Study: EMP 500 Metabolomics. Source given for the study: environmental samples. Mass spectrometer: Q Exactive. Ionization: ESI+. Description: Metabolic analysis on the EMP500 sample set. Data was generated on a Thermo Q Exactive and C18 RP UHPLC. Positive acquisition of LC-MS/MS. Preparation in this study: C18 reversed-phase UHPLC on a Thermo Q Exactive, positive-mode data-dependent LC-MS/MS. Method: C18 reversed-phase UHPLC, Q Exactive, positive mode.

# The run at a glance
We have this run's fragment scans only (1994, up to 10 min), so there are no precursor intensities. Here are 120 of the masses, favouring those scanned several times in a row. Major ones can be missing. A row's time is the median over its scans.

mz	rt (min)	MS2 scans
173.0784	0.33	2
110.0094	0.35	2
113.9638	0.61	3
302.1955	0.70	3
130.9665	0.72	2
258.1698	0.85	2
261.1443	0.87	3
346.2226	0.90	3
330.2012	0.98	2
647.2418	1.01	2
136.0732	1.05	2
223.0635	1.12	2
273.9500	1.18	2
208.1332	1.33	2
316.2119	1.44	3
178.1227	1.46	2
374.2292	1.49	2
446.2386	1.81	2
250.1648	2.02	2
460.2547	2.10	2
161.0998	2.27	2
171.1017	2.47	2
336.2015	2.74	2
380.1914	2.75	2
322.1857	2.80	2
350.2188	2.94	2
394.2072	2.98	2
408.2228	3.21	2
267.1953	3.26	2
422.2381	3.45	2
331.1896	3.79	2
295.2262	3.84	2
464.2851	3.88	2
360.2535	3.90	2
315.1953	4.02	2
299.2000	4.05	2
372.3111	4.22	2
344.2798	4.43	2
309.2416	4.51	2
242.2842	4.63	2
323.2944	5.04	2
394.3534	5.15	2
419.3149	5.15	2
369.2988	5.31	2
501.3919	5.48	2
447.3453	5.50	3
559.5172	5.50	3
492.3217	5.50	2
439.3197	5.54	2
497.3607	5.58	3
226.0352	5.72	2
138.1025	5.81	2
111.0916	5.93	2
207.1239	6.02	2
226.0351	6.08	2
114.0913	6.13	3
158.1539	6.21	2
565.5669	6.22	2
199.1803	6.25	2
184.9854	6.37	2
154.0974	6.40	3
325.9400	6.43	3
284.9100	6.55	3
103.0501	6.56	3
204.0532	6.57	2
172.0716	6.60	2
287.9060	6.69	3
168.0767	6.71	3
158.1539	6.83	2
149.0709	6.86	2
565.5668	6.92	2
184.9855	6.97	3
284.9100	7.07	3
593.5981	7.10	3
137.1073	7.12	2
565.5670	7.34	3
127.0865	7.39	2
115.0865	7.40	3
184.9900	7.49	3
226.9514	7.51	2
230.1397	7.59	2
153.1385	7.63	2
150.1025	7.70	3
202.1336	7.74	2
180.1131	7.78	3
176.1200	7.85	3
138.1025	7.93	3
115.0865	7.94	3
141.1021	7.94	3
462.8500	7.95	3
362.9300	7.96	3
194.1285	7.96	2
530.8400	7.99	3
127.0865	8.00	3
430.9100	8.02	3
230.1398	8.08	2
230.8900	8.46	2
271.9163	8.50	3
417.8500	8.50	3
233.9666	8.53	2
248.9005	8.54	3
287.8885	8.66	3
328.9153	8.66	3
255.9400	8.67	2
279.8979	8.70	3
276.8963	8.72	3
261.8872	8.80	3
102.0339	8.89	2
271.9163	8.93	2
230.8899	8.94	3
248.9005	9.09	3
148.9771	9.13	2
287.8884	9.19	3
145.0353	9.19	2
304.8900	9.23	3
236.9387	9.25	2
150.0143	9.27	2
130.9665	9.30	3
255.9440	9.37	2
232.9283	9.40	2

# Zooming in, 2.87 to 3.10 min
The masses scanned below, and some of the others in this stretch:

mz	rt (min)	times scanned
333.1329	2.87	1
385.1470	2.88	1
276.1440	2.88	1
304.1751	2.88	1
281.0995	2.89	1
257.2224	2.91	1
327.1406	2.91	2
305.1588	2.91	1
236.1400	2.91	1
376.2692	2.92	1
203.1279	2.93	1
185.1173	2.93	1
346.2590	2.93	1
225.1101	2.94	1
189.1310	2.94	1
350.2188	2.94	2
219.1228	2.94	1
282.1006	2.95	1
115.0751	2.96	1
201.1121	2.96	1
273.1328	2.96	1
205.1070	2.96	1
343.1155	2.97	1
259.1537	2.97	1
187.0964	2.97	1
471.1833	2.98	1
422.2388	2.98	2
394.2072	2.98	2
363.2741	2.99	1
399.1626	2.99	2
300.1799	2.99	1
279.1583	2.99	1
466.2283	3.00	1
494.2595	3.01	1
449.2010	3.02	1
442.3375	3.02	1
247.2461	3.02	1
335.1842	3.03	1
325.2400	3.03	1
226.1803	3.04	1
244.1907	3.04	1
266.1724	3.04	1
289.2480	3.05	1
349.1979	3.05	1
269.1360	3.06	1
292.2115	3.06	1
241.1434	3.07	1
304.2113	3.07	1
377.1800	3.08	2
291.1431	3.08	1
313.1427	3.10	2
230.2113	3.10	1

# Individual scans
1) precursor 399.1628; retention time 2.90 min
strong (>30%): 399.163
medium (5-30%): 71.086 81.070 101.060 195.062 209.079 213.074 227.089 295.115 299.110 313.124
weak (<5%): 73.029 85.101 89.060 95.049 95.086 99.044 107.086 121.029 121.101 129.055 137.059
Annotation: Tentative composition C17H28NaO9+.
Fragment ions:
  71.086 = C5H11+
  73.029 = C3H5O2+
  81.070 = C6H9+
  85.101 = C6H13+
  89.060 = C4H9O2+
  95.049 = C6H7O+
  95.086 = C7H11+
  99.044 = C5H7O2+
  101.060 = C5H9O2+
  107.086 = C8H11+
  121.029 = C7H5O2+
  121.101 = C9H13+
  129.055 = C6H9O3+
  137.059 = C8H9O2+
  195.062 = C8H12NaO4+
  209.079 = C9H14NaO4+
  213.074 = C8H14NaO5+
  227.089 = C9H16NaO5+
  295.115 = C13H20NaO6+
  299.110 = C12H20NaO7+
  313.124 = C13H22NaO7+ loss of C4H6O2
  399.163 = precursor

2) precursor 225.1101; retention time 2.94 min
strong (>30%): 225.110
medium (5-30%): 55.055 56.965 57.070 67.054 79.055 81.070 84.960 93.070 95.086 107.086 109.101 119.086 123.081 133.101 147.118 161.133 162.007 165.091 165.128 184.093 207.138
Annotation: Ion C10H18NaO4+, likely [M+Na]+ of C10H18O4; structure open. A better scan would help confirm this.
Fragment ions:
  55.055 = C4H7+
  57.070 = C4H9+
  67.054 = C5H7+
  79.055 = C6H7+
  81.070 = C6H9+
  93.070 = C7H9+
  95.086 = C7H11+
  107.086 = C8H11+
  109.101 = C8H13+
  119.086 = C9H11+
  123.081 = C8H11O+
  133.101 = C10H13+
  165.091 = C10H13O2+
  225.110 = precursor

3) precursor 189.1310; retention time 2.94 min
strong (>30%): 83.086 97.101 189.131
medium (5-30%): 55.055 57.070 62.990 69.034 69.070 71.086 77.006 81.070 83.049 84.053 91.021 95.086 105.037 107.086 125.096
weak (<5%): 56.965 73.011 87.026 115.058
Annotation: Ion C10H21OS+, likely [M+H]+ of C10H20OS; structure open.
Fragment ions:
  55.055 = C4H7+
  57.070 = C4H9+
  62.990 = CH3OS+
  69.034 = C4H5O+
  69.070 = C5H9+
  71.086 = C5H11+
  73.011 = C3H5S+
  77.006 = C2H5OS+
  81.070 = C6H9+
  83.049 = C5H7O+
  83.086 = C6H11+
  87.026 = C4H7S+
  91.021 = C3H7OS+ loss of C7H14
  95.086 = C7H11+
  97.101 = C7H13+ loss of C3H8OS
  105.037 = C4H9OS+ loss of C6H12
  107.086 = C8H11+
  115.058 = C6H11S+ loss of C4H10O
  125.096 = C8H13O+
  189.131 = precursor

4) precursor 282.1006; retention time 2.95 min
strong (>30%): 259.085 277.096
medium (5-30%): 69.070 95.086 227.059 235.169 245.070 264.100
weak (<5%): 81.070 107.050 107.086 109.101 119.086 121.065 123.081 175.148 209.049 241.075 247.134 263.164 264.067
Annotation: Likely metal adduct ion.

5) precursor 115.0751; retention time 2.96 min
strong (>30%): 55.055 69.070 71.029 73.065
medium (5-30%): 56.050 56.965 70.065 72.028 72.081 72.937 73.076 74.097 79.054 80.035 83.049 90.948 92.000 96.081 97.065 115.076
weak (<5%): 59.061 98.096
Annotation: Precursor loses CH4O to 83.049, C2H2O to 73.065, CH2O2 to 69.070, C2H4O2 to 55.055. By mass alone: 73.076 C3H9N2+, 73.065 C4H9O+, 70.065 C4H8N+, 69.070 C5H9+, 56.050 C3H6N+, 55.055 C4H7+. Often a marker: 70.065 (proline immonium); isomers are possible.

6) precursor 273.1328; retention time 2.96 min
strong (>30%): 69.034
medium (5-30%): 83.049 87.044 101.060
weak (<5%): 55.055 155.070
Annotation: Ion C13H21O6+, likely [M+H]+ of C13H20O6; structure open.
Possible structures for C13H20O6 [M+H]+ (probability):
  CC1CCC(=O)OC(C)CC(=O)OC(C)CC(=O)O1 (in silico): 0.15
  CC1CC(=O)OC(CCCC2OC(=O)CC(C)O2)O1: 0.11
  CCC1CC(=O)OC(C)CC(=O)OC(C)CC(=O)O1: 0.05
  C=C(C)C(=O)OCC(CO)(CO)COC(=O)C(=C)C: 0.04
  other: 0.65
Fragment ions:
  55.055 = C4H7+
  69.034 = C4H5O+
  83.049 = C5H7O+
  87.044 = C4H7O2+
  101.060 = C5H9O2+

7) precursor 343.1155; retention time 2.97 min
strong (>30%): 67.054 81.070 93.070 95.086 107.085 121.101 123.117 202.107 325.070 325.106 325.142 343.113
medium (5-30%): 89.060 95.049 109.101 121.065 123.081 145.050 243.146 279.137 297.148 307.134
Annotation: Ion C17H20NaO6+, likely [M+Na]+ of C17H20O6; structure open.
Fragment ions:
  67.054 = C5H7+
  81.070 = C6H9+
  89.060 = C4H9O2+
  93.070 = C7H9+
  95.049 = C6H7O+
  95.086 = C7H11+
  107.085 = C8H11+
  109.101 = C8H13+
  121.065 = C8H9O+
  121.101 = C9H13+
  123.081 = C8H11O+
  123.117 = C9H15+
  145.050 = C6H9O4+
  325.106 = C17H18NaO5+ loss of H2O
  343.113 = precursor

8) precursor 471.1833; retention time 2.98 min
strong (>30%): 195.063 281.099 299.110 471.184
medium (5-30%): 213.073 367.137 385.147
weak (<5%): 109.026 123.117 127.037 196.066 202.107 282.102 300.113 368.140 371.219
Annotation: [M+Na]+ of C20H32O11, probably CC(O)CC(=O)OC(C)CC(=O)OC(C)CC(=O)OC(C)CC(=O)OC(C)CC(=O)O. Likely class: Carboxylic acids and derivatives.
Possible structures for C20H32O11 [M+Na]+ (probability):
  CC(O)CC(=O)OC(C)CC(=O)OC(C)CC(=O)OC(C)CC(=O)OC(C)CC(=O)O: 0.78
  other: 0.22
Fragment ions:
  123.117 = C9H15+
  195.063 = C8H12NaO4+
  213.073 = C8H14NaO5+
  281.099 = C12H18NaO6+
  299.110 = C12H20NaO7+
  367.137 = C16H24NaO8+
  385.147 = C16H26NaO9+ loss of C4H6O2
  471.184 = precursor

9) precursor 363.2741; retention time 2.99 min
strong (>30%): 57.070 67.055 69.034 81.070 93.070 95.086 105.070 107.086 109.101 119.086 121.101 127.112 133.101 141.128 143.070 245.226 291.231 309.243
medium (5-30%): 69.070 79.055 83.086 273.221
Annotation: Ion C19H39O6+, likely [M+H]+ of C19H38O6; structure open. A better scan would help confirm this.
Fragment ions:
  57.070 = C4H9+
  67.055 = C5H7+
  69.034 = C4H5O+
  69.070 = C5H9+
  79.055 = C6H7+
  81.070 = C6H9+
  83.086 = C6H11+
  93.070 = C7H9+
  95.086 = C7H11+
  105.070 = C8H9+
  107.086 = C8H11+
  109.101 = C8H13+
  119.086 = C9H11+
  121.101 = C9H13+
  127.112 = C8H15O+
  133.101 = C10H13+
  141.128 = C9H17O+
  143.070 = C7H11O3+
  245.226 = C18H29+
  273.221 = C19H29O+
  291.231 = C19H31O2+
  309.243 = C19H33O3+ loss of 3 H2O

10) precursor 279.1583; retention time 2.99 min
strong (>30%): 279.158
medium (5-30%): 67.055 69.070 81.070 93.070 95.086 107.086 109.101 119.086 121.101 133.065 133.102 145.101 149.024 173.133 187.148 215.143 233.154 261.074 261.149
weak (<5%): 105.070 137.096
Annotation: Ion C16H23O4+, likely [M+H]+ of C16H22O4; structure open.
Fragment ions:
  67.055 = C5H7+
  69.070 = C5H9+
  81.070 = C6H9+
  93.070 = C7H9+
  95.086 = C7H11+
  105.070 = C8H9+
  107.086 = C8H11+
  109.101 = C8H13+
  119.086 = C9H11+
  121.101 = C9H13+
  133.065 = C9H9O+
  133.102 = C10H13+
  137.096 = C9H13O+
  145.101 = C11H13+
  149.024 = C8H5O3+
  173.133 = C13H17+
  187.148 = C14H19+ loss of C2H4O4
  215.143 = C15H19O+ loss of CH2O2 + H2O
  233.154 = C15H21O2+ loss of CH2O2
  261.149 = C16H21O3+ loss of H2O
  279.158 = precursor

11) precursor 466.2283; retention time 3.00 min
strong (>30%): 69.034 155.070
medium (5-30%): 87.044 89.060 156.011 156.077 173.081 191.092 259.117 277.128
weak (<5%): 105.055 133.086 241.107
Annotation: Appears at about the same time as scan 8, and together they fit one molecule, C20H32O11, as [M+Na]+ there and [M+NH4]+ here. Tentatively CC(O)CC(=O)OC(C)CC(=O)OC(C)CC(=O)OC(C)CC(=O)OC(C)CC(=O)O (C20H32O11, [M+NH4]+). Likely class: Carboxylic acids and derivatives.
Possible structures for C20H32O11 [M+NH4]+ (probability):
  CC(O)CC(=O)OC(C)CC(=O)OC(C)CC(=O)OC(C)CC(=O)OC(C)CC(=O)O: 0.67
  other: 0.33
Fragment ions:
  69.034 = C4H5O+
  87.044 = C4H7O2+
  89.060 = C4H9O2+
  105.055 = C4H9O3+
  155.070 = C8H11O3+
  173.081 = C8H13O4+
  191.092 = C8H15O5+
  259.117 = C12H19O6+
  277.128 = C12H21O7+

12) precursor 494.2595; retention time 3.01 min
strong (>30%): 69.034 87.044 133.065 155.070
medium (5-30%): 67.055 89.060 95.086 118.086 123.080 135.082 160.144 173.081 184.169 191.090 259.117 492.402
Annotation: Tentative composition C22H40NO11+. Likely class: Carboxylic acids and derivatives.
Fragment ions:
  67.055 = C5H7+
  69.034 = C4H5O+
  87.044 = C4H7O2+
  89.060 = C4H9O2+
  95.086 = C7H11+
  123.080 = C8H11O+
  133.065 = C9H9O+
  155.070 = C8H11O3+
  173.081 = C8H13O4+
  184.169 = C11H22NO+
  259.117 = C12H19O6+

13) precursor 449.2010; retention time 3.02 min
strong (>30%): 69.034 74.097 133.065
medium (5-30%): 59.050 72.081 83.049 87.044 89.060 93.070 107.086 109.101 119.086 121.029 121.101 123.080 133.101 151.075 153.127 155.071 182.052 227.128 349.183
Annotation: Elutes with scan 8, and the two masses fit one molecule, C20H32O11, as [M+Na]+ there and [M+H]+ here. Tentatively CC(O)CC(=O)OC(C)CC(=O)OC(C)CC(=O)OC(C)CC(=O)OC(C)CC(=O)O (C20H32O11, [M+H]+). Likely class: Carboxylic acids and derivatives. A better scan would help confirm this.
Possible structures for C20H32O11 [M+H]+ (probability):
  CC(O)CC(=O)OC(C)CC(=O)OC(C)CC(=O)OC(C)CC(=O)OC(C)CC(=O)O: 0.69
  other: 0.31
Fragment ions:
  59.050 = C3H7O+
  69.034 = C4H5O+
  83.049 = C5H7O+
  87.044 = C4H7O2+
  89.060 = C4H9O2+
  93.070 = C7H9+
  107.086 = C8H11+
  109.101 = C8H13+
  119.086 = C9H11+
  121.029 = C7H5O2+
  121.101 = C9H13+
  123.080 = C8H11O+
  133.065 = C9H9O+
  133.101 = C10H13+
  151.075 = C9H11O2+
  153.127 = C10H17O+
  155.071 = C8H11O3+
  227.128 = C12H19O4+

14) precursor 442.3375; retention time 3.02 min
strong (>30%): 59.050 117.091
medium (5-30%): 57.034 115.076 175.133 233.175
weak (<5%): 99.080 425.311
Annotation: [M+NH4]+ of C21H44O8, probably PPG (7), CC(O)COC(C)COC(C)COC(C)COC(C)COC(C)COC(C)CO. Likely class: Organooxygen compounds.
Possible structures for C21H44O8 [M+NH4]+ (probability):
  PPG (7), CC(O)COC(C)COC(C)COC(C)COC(C)COC(C)COC(C)CO: 0.86
  CC(O)COCC(C)OCC(C)OCC(C)OCC(C)OCC(C)OCC(C)O: 0.03
  other: 0.11
Fragment ions:
  57.034 = C3H5O+
  59.050 = C3H7O+
  115.076 = C6H11O2+
  117.091 = C6H13O2+
  175.133 = C9H19O3+
  233.175 = C12H25O4+

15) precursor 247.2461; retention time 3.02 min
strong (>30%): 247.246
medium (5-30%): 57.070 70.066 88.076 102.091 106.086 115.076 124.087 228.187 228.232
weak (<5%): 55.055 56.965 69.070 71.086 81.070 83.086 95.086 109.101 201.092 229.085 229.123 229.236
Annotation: Tentative composition C14H32NO2+. What was isolated is the M+1 isotope of that ion.

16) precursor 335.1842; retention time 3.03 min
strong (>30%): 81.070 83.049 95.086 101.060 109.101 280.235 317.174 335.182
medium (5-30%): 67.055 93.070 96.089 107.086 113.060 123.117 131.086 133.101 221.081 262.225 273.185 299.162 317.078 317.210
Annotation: Precursor loses H2O to 317.174, 2 H2O to 299.162. Formula candidates: C19H27O5+, score 0.86. Assuming C19H27O5+: fragment formulas: 317.174 C19H25O4+, 273.185 C18H25O2+, 221.081 C12H13O4+, 133.101 C10H13+, 131.086 C10H11+, 123.117 C9H15+, 113.060 C6H9O2+, 109.101 C8H13+, 107.086 C8H11+, 101.060 C5H9O2+, 95.086 C7H11+, 93.070 C7H9+, 83.049 C5H7O+, 81.070 C6H9+, 67.055 C5H7+.

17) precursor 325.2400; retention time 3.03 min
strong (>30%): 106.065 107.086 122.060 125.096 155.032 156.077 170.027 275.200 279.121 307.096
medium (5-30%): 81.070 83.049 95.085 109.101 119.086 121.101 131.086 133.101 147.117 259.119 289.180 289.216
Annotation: By mass alone: 147.117 C11H15+, 133.101 C10H13+, 121.101 C9H13+, 119.086 C9H11+, 109.101 C8H13+, 107.086 C8H11+, 106.065 C7H8N+, 95.085 C7H11+, 81.070 C6H9+.

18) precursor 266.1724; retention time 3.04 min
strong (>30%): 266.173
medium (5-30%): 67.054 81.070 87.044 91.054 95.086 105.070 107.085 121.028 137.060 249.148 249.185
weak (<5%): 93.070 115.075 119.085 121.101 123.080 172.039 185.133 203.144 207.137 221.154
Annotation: By mass alone: 95.086 C7H11+, 87.044 C4H7O2+, 81.070 C6H9+, 67.054 C5H7+.

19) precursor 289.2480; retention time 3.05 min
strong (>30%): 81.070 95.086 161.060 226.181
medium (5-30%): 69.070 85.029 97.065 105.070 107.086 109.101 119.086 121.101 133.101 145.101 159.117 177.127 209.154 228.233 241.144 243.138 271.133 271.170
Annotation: Tentative composition C15H33N2O3+. Another ion of the same compound would help confirm this.
Fragment ions:
  69.070 = C5H9+
  81.070 = C6H9+
  85.029 = C4H5O2+
  95.086 = C7H11+
  97.065 = C6H9O+
  105.070 = C8H9+
  107.086 = C8H11+
  109.101 = C8H13+
  119.086 = C9H11+
  121.101 = C9H13+
  133.101 = C10H13+
  145.101 = C11H13+
  226.181 = C13H24NO2+
  228.233 = C14H30NO+ loss of CH3NO2

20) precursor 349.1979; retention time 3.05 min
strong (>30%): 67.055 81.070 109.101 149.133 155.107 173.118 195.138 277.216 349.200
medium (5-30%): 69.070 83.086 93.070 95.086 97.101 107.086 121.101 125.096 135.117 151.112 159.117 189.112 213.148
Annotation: Tentative composition C18H30NaO5+.
Fragment ions:
  67.055 = C5H7+
  69.070 = C5H9+
  81.070 = C6H9+
  83.086 = C6H11+
  93.070 = C7H9+
  95.086 = C7H11+
  97.101 = C7H13+
  107.086 = C8H11+
  109.101 = C8H13+
  121.101 = C9H13+
  125.096 = C8H13O+
  135.117 = C10H15+
  149.133 = C11H17+
  151.112 = C10H15O+
  155.107 = C9H15O2+
  159.117 = C12H15+
  173.118 = C9H17O3+
  189.112 = C9H17O4+
  195.138 = C12H19O2+
  213.148 = C12H21O3+
  349.200 = precursor

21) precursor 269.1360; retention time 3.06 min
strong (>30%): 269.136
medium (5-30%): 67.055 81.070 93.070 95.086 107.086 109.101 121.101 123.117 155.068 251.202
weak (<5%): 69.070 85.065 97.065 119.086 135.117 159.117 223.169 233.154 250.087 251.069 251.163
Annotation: Tentative composition C12H22NaO5+.
Fragment ions:
  67.055 = C5H7+
  69.070 = C5H9+
  81.070 = C6H9+
  85.065 = C5H9O+
  93.070 = C7H9+
  95.086 = C7H11+
  97.065 = C6H9O+
  107.086 = C8H11+
  109.101 = C8H13+
  119.086 = C9H11+
  121.101 = C9H13+
  123.117 = C9H15+
  135.117 = C10H15+
  155.068 = C6H12NaO3+
  269.136 = precursor

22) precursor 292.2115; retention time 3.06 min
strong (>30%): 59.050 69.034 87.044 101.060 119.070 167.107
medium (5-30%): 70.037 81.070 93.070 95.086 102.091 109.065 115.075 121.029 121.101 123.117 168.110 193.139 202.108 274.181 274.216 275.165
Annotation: Ion C14H30NO5+, likely [M+NH4]+ of C14H26O5; structure open. A better scan would help confirm this.
Fragment ions:
  59.050 = C3H7O+
  69.034 = C4H5O+
  81.070 = C6H9+
  87.044 = C4H7O2+
  93.070 = C7H9+
  95.086 = C7H11+
  101.060 = C5H9O2+
  109.065 = C7H9O+
  115.075 = C6H11O2+
  119.070 = C5H11O3+
  121.029 = C7H5O2+
  121.101 = C9H13+
  123.117 = C9H15+

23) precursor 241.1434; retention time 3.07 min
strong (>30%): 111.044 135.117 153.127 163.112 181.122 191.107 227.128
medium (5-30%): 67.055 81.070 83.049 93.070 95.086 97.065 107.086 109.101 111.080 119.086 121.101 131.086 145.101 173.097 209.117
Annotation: Ion C13H21O4+, likely [M+H]+ of C13H20O4; structure open.
Possible structures for C13H20O4 [M+H]+ (probability):
  methyl 7-(3-hydroxy-5-oxocyclopenten-1-yl)heptanoate, COC(=O)CCCCCCC1=CC(O)CC1=O: 0.09
  methyl 7-(2,5-dioxocyclopentyl)heptanoate, COC(=O)CCCCCCC1C(=O)CCC1=O: 0.09
  methyl 7-(2-methyl-5-oxo-2H-furan-4-yl)heptanoate, COC(=O)CCCCCCC1=CC(C)OC1=O: 0.04
  methyl 7-(4-hydroxy-5-oxocyclopenten-1-yl)heptanoate, COC(=O)CCCCCCC1=CCC(O)C1=O: 0.04
  other: 0.74
Fragment ions:
  67.055 = C5H7+
  81.070 = C6H9+
  83.049 = C5H7O+
  93.070 = C7H9+
  95.086 = C7H11+
  97.065 = C6H9O+
  107.086 = C8H11+
  109.101 = C8H13+
  111.044 = C6H7O2+
  111.080 = C7H11O+
  119.086 = C9H11+
  121.101 = C9H13+
  131.086 = C10H11+
  135.117 = C10H15+
  145.101 = C11H13+
  153.127 = C10H17O+ loss of C3H4O3
  163.112 = C11H15O+ loss of C2H6O3
  173.097 = C12H13O+
  181.122 = C11H17O2+ loss of C2H4O2
  191.107 = C12H15O2+
  209.117 = C12H17O3+ loss of CH4O
  227.128 = C12H19O4+ loss of CH2

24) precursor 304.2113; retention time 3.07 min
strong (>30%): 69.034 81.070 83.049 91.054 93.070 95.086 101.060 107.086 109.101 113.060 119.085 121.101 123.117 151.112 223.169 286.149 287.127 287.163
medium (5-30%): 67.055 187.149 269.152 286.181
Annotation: Ion C15H30NO5+, likely [M+NH4]+ of C15H26O5; structure open. A better scan would help confirm this.
Fragment ions:
  67.055 = C5H7+
  69.034 = C4H5O+
  81.070 = C6H9+
  83.049 = C5H7O+
  91.054 = C7H7+
  93.070 = C7H9+
  95.086 = C7H11+
  101.060 = C5H9O2+
  107.086 = C8H11+
  109.101 = C8H13+
  113.060 = C6H9O2+
  119.085 = C9H11+
  121.101 = C9H13+
  123.117 = C9H15+
  151.112 = C10H15O+
  187.149 = C14H19+
  223.169 = C14H23O2+

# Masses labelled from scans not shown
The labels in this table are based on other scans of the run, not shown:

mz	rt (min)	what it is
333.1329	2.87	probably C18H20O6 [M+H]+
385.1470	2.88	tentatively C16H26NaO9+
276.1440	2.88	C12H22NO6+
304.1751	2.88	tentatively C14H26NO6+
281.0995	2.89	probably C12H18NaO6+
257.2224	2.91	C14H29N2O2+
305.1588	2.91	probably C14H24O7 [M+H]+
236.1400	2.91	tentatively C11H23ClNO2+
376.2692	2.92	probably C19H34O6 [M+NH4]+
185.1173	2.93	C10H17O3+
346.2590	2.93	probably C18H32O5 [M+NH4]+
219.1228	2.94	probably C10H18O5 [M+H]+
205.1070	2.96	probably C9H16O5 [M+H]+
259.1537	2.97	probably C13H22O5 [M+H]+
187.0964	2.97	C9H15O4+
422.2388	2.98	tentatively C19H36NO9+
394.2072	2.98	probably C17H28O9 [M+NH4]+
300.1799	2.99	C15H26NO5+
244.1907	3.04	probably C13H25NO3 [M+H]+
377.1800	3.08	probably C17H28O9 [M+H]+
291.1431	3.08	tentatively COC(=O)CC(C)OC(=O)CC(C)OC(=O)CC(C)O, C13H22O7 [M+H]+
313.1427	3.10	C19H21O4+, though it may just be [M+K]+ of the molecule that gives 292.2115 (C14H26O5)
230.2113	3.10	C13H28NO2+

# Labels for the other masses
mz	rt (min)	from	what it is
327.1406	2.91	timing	probably [M+Na]+ of the molecule that gives 305.1588 (C14H24O7)
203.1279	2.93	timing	probably [M+H]+ of the molecule that gives 225.1101 (C10H18O4)
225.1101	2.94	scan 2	probably C10H18O4 [M+Na]+
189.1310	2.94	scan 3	probably C10H20OS [M+H]+
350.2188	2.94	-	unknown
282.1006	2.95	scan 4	probably a metal adduct ion
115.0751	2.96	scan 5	unknown
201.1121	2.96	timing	probably [M+H-H2O]+ of the molecule that gives 219.1228 (C10H18O5)
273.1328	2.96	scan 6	probably C13H20O6 [M+H]+
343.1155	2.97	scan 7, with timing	probably C17H20O6 [M+Na]+, though it may just be [M+K]+ of the molecule that gives 305.1588 (C14H24O7)
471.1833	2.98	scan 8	likely CC(O)CC(=O)OC(C)CC(=O)OC(C)CC(=O)OC(C)CC(=O)OC(C)CC(=O)O, C20H32O11 [M+Na]+
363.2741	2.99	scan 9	probably C19H38O6 [M+H]+
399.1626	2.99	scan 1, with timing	probably [M+Na]+ of the molecule that gives 394.2072 (C17H28O9)
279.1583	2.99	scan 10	probably C16H22O4 [M+H]+
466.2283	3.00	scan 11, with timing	probably [M+NH4]+ of the molecule that gives 471.1833 (C20H32O11)
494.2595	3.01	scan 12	tentatively C22H40NO11+
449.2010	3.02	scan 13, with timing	probably [M+H]+ of the molecule that gives 471.1833 (C20H32O11)
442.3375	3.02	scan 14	likely PPG (7), C21H44O8 [M+NH4]+, usually a lab contaminant
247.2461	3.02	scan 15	perhaps an isotope peak of C14H32NO2+
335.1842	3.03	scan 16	unknown
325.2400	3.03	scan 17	unknown
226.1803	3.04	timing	probably [M+H-H2O]+ of the molecule that gives 244.1907 (C13H25NO3)
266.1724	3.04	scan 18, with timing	probably [M+Na]+ of the molecule that gives 244.1907 (C13H25NO3)
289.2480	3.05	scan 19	tentatively C15H33N2O3+
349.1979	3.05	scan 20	tentatively C18H30NaO5+
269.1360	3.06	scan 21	tentatively C12H22NaO5+
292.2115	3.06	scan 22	probably C14H26O5 [M+NH4]+
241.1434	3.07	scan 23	probably C13H20O4 [M+H]+
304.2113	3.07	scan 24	probably C15H26O5 [M+NH4]+

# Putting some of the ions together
- At 2.91 min, 2 masses probably come from one molecule, C14H24O7: 305.1588 [M+H]+ and 327.1406 [M+Na]+.
- At 2.94 min, 2 masses probably come from one molecule, C10H18O4: 225.1101 [M+Na]+ and 203.1279 [M+H]+.
- At 2.94 min, 2 masses probably come from one molecule, C10H18O5: 219.1228 [M+H]+ and 201.1121 [M+H-H2O]+.
- At 2.98 min, 3 masses probably come from one molecule, likely CC(O)CC(=O)OC(C)CC(=O)OC(C)CC(=O)OC(C)CC(=O)OC(C)CC(=O)O (C20H32O11): 471.1833 [M+Na]+, 449.2010 [M+H]+ and 466.2283 [M+NH4]+.
- At 2.98 min, 2 masses probably come from one molecule, C17H28O9: 394.2072 [M+NH4]+ and 399.1626 [M+Na]+.
- At 3.04 min, 3 masses probably come from one molecule, C13H25NO3: 244.1907 [M+H]+, 266.1724 [M+Na]+ and 226.1803 [M+H-H2O]+.